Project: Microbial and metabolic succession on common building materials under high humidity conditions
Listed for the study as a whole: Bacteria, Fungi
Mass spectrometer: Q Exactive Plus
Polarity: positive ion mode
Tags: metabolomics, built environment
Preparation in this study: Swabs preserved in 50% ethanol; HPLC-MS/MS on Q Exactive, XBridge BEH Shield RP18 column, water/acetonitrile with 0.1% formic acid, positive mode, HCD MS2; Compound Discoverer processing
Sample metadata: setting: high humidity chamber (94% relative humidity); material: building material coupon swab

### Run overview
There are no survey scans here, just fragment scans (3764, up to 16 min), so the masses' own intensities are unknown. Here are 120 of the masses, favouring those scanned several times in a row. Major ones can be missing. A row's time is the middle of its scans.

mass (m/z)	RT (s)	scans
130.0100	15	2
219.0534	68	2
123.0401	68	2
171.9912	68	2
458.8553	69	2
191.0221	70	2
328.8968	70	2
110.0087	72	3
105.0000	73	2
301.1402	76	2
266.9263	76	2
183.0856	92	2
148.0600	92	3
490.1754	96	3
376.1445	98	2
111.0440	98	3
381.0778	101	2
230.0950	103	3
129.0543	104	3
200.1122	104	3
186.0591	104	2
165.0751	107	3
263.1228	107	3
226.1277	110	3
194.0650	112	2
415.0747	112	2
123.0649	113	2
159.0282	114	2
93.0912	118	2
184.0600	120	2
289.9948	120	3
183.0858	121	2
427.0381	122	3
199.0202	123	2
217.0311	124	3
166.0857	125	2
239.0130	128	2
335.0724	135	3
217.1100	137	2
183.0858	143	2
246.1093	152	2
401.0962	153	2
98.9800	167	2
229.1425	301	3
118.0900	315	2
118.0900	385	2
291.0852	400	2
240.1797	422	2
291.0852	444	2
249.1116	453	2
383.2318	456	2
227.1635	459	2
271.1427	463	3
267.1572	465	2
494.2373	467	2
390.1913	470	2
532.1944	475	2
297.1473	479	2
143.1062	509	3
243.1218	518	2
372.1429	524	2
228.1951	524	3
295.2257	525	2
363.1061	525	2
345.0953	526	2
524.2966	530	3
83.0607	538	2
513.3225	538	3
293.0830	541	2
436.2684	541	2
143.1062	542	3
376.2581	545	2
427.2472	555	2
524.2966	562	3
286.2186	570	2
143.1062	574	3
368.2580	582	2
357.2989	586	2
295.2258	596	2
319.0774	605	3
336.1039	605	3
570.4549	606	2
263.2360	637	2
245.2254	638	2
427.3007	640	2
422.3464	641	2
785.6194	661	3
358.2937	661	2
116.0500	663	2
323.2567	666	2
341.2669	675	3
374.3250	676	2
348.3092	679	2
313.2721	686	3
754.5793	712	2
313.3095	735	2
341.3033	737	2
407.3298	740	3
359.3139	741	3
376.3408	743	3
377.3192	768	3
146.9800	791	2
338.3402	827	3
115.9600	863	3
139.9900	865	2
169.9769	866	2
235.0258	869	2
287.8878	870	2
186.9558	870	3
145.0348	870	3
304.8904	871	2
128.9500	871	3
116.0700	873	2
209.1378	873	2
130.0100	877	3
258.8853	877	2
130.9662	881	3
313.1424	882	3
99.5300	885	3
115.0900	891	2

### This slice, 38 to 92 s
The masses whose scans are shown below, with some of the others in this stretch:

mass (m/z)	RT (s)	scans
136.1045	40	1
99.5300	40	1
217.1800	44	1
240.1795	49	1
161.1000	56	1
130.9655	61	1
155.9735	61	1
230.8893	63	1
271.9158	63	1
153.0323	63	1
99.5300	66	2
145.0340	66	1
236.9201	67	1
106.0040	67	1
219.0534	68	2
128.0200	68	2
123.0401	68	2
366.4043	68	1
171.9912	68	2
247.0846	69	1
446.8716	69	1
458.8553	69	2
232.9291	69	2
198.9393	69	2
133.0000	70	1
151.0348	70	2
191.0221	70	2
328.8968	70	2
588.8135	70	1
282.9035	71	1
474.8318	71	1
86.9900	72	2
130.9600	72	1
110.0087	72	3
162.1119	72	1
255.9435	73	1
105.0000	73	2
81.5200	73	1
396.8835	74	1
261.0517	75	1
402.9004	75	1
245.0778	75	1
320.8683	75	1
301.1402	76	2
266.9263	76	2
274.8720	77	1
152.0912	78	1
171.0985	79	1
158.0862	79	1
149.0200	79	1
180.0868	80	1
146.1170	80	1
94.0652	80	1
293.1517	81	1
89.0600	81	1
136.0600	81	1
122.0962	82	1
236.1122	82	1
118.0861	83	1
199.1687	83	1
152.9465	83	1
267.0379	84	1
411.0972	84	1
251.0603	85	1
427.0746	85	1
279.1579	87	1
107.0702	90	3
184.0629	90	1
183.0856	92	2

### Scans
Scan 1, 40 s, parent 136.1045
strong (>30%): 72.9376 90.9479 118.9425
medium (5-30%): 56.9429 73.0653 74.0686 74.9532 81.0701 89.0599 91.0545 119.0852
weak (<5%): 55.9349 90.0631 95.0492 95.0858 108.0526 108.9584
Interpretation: Ion formula C6H15O3+; adduct and structure open. The selected precursor is its M+1 isotope peak.

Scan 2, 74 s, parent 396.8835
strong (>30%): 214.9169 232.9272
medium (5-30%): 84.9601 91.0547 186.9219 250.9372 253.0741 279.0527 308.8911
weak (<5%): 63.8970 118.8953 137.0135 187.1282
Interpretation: Reads as inorganic or metal-containing ion.

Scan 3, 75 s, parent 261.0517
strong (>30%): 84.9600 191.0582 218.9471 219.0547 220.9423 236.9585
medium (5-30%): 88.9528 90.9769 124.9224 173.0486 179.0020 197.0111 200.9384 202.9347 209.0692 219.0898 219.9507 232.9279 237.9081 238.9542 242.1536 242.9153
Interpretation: Probably not a sample metabolite as such: iron adduct ion, FeC8H17N2O4+.

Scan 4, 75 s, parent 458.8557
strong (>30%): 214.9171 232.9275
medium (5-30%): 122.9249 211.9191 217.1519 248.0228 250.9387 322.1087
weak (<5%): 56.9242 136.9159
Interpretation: Reads as inorganic or metal-containing ion.

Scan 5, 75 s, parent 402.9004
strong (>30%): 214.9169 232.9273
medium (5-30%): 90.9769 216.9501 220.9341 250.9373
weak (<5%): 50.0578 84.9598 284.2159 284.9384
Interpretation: Reads as inorganic or metal-containing ion.

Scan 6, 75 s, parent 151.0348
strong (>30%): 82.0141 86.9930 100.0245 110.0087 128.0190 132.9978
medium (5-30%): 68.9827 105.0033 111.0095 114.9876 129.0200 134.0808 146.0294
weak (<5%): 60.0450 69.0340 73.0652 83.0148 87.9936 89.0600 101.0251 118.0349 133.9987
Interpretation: Probably not a sample metabolite as such: magnesium adduct ion, MgC5H7N2O2+.

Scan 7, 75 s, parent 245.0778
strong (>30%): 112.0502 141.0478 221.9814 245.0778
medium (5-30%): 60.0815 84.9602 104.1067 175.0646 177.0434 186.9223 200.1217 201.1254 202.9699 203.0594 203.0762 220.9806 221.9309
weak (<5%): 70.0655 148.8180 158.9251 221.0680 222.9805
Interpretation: Tentative composition C12H14NaO4+. This ion alone may not settle the call. Some main peaks are unassigned, so the spectrum may be mixed.

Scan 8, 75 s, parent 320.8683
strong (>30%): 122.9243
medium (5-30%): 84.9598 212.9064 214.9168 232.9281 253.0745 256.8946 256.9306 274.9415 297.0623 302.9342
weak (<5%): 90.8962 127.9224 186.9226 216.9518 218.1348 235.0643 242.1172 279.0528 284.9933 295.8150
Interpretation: Reads as inorganic or metal-containing ion.

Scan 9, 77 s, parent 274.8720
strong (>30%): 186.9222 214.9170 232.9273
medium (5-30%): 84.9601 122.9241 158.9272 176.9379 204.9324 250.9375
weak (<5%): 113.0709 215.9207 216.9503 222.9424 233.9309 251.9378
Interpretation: Reads as inorganic or metal-containing ion.

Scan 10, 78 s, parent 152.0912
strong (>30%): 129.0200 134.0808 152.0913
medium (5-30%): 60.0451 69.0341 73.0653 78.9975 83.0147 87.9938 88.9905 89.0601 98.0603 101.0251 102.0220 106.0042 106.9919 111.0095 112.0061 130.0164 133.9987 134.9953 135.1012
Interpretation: Ion formula C5H14NO4+; adduct and structure open.

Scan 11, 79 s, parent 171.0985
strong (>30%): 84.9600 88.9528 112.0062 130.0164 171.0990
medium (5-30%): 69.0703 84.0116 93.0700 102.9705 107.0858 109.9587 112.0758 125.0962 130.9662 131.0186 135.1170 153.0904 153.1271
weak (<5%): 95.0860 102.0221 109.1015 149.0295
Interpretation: Tentative composition C7H16NaO3+. This ion alone may not settle the call. Some main peaks are unassigned, so the spectrum may be mixed.

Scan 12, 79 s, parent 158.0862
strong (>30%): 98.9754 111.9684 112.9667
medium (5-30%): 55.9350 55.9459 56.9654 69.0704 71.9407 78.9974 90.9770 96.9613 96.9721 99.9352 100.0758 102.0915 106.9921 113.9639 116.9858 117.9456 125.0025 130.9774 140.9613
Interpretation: Tentative composition C6H14NaO3+. The selected precursor is its M+1 isotope peak.

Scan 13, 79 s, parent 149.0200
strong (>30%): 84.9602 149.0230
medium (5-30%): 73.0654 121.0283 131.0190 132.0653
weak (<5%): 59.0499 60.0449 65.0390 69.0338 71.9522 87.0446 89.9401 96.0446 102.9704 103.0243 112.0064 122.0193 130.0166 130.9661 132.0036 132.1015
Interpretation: Low-mass fragments fit 69.0338 C4H5O+. No formula scored well. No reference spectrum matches.

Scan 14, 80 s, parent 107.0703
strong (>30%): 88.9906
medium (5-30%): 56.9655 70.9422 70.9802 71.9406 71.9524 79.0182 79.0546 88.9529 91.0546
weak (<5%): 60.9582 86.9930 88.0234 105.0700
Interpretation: Tentative composition C4H11O3+. This ion alone may not settle the call. Some main peaks are unassigned, so the spectrum may be mixed.

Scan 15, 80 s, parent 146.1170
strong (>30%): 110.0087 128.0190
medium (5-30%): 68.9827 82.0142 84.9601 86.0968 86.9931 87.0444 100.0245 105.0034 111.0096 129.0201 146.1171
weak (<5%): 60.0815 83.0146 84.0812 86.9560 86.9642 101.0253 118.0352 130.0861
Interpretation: Tentative composition C7H16NO2+. Some main peaks are unassigned, so the spectrum may be mixed.

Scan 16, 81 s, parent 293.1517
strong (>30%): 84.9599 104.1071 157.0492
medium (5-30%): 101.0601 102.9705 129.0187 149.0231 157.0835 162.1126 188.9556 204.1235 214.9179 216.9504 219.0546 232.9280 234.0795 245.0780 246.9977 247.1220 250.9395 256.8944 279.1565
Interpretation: Neutral losses: C3H9N to 234.0795. Low-mass fragments fit 162.1126 C7H16NO3+, 129.0187 C5H5O4+, 104.1071 C5H14NO+, 101.0601 C5H9O2+. Possible markers: 104.1071 (choline). No formula scored well. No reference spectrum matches.

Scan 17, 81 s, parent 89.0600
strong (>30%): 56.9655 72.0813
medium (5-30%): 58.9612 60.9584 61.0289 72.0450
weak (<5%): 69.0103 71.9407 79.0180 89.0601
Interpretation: Ion formula C4H9O2+; adduct and structure open. This scan alone may not settle the call. Some main peaks are unassigned, so the spectrum may be mixed.

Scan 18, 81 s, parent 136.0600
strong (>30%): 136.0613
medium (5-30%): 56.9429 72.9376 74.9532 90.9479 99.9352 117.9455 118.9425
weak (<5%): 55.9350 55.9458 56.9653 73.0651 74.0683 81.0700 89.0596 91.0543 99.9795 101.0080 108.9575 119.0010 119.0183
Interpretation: Tentative composition C4H10NO4+.

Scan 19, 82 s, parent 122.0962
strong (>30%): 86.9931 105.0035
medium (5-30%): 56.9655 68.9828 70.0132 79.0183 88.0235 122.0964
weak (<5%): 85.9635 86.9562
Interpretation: Tentative composition C8H12N+. This scan alone may not settle the call. Some main peaks are unassigned, so the spectrum may be mixed.

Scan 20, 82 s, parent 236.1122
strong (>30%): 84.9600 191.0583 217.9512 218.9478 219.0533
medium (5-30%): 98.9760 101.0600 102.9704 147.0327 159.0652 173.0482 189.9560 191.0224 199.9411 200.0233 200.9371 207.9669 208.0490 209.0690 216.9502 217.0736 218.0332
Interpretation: Ion C9H18NO6+, likely [M+NH4]+ of C9H14O6; structure open. Some main peaks are unassigned, so the spectrum may be mixed.

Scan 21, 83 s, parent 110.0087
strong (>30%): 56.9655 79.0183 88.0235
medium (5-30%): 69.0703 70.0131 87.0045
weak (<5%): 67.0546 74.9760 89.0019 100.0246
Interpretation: No formula scored well. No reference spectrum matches.

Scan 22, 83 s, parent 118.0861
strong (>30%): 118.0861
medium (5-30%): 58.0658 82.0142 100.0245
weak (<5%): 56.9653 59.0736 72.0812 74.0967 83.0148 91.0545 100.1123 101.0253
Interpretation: Ion formula C5H12NO2+; adduct and structure open.

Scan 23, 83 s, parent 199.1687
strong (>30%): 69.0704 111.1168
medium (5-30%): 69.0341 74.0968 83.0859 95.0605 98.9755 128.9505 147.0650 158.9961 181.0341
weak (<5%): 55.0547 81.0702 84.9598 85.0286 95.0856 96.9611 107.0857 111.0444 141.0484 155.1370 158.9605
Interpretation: Ion C12H23O2+, likely [M+H]+ of C12H22O2; structure open.
Peak formulas, by exact mass:
  69.0341 = C4H5O+ (C8H18O lost)
  69.0704 = C5H9+ (C7H14O2 lost)
  83.0859 = C6H11+ (C6H12O2 lost)
  111.1168 = C8H15+ (C4H8O2 lost)

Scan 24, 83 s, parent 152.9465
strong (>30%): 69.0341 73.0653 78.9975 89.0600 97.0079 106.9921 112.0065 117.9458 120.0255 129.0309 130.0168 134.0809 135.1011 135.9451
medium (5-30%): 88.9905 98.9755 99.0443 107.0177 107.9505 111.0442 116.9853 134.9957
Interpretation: No formula scored well. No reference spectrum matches.

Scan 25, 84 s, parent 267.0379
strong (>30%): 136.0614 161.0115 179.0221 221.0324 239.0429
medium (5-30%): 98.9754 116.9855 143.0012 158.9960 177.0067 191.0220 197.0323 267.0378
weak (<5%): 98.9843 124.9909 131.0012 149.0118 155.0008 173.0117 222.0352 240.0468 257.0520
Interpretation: Reads as metal adduct ion.

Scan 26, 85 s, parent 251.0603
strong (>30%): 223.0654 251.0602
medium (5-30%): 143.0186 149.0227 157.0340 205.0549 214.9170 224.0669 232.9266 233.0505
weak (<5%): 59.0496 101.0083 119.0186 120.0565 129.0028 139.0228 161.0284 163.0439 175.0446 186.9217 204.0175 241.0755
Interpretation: Neutral losses: H2O to 233.0505, CO to 223.0654, CH2O2 to 205.0549. Low-mass fragments fit 59.0496 C3H7O+. No formula scored well. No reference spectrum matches.

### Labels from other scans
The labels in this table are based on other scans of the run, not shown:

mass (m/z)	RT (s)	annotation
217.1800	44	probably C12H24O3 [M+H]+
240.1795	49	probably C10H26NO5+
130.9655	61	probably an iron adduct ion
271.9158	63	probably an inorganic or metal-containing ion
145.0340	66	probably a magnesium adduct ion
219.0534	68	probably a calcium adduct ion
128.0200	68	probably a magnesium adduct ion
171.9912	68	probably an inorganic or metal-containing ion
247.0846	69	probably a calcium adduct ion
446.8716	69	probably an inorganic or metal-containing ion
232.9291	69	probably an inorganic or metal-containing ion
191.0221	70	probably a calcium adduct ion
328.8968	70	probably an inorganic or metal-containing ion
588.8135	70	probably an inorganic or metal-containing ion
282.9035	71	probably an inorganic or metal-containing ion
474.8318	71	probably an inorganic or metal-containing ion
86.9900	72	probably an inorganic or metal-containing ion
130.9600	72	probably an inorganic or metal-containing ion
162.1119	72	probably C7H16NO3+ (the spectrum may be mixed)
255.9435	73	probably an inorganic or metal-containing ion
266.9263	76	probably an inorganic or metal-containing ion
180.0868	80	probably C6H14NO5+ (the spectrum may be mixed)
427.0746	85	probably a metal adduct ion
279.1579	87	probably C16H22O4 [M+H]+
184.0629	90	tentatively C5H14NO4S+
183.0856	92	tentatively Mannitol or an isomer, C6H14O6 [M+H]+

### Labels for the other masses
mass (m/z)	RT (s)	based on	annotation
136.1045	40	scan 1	perhaps an isotope peak of C6H15O3+
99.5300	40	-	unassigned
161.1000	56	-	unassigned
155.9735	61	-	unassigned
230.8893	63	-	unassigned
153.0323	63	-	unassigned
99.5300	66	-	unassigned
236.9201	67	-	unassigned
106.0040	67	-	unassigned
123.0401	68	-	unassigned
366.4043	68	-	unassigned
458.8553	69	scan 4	probably an inorganic or metal-containing ion
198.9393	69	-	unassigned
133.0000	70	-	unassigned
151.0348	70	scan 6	probably a magnesium adduct ion
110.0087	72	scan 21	unassigned
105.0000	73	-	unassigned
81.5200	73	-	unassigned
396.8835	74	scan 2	probably an inorganic or metal-containing ion
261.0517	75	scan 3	probably an iron adduct ion
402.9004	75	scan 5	probably an inorganic or metal-containing ion
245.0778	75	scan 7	tentatively C12H14NaO4+ (the spectrum may be mixed)
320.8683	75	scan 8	probably an inorganic or metal-containing ion
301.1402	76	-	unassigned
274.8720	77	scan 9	probably an inorganic or metal-containing ion
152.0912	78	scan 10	probably C5H14NO4+
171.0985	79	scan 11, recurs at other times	tentatively C7H16NaO3+ (the spectrum may be mixed) (perhaps background, or a peak's tail)
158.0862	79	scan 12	perhaps an isotope peak of C6H14NaO3+
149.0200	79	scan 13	unassigned
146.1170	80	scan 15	tentatively C7H16NO2+ (the spectrum may be mixed)
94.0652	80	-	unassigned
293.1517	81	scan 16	unassigned
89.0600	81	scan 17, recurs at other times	probably C4H9O2+ (the spectrum may be mixed) (perhaps background, or a peak's tail)
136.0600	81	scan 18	tentatively C4H10NO4+
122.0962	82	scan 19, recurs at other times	tentatively C8H12N+ (the spectrum may be mixed) (perhaps background, or a peak's tail)
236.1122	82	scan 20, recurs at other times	probably C9H14O6 [M+NH4]+ (the spectrum may be mixed) (perhaps background, or a peak's tail)
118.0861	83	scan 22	probably C5H12NO2+
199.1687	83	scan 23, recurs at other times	probably C12H22O2 [M+H]+ (perhaps background, or a peak's tail)
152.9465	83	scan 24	unassigned
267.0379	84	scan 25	probably a metal adduct ion
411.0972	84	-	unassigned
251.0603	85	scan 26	unassigned
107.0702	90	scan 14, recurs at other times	tentatively C4H11O3+ (the spectrum may be mixed) (perhaps background, or a peak's tail)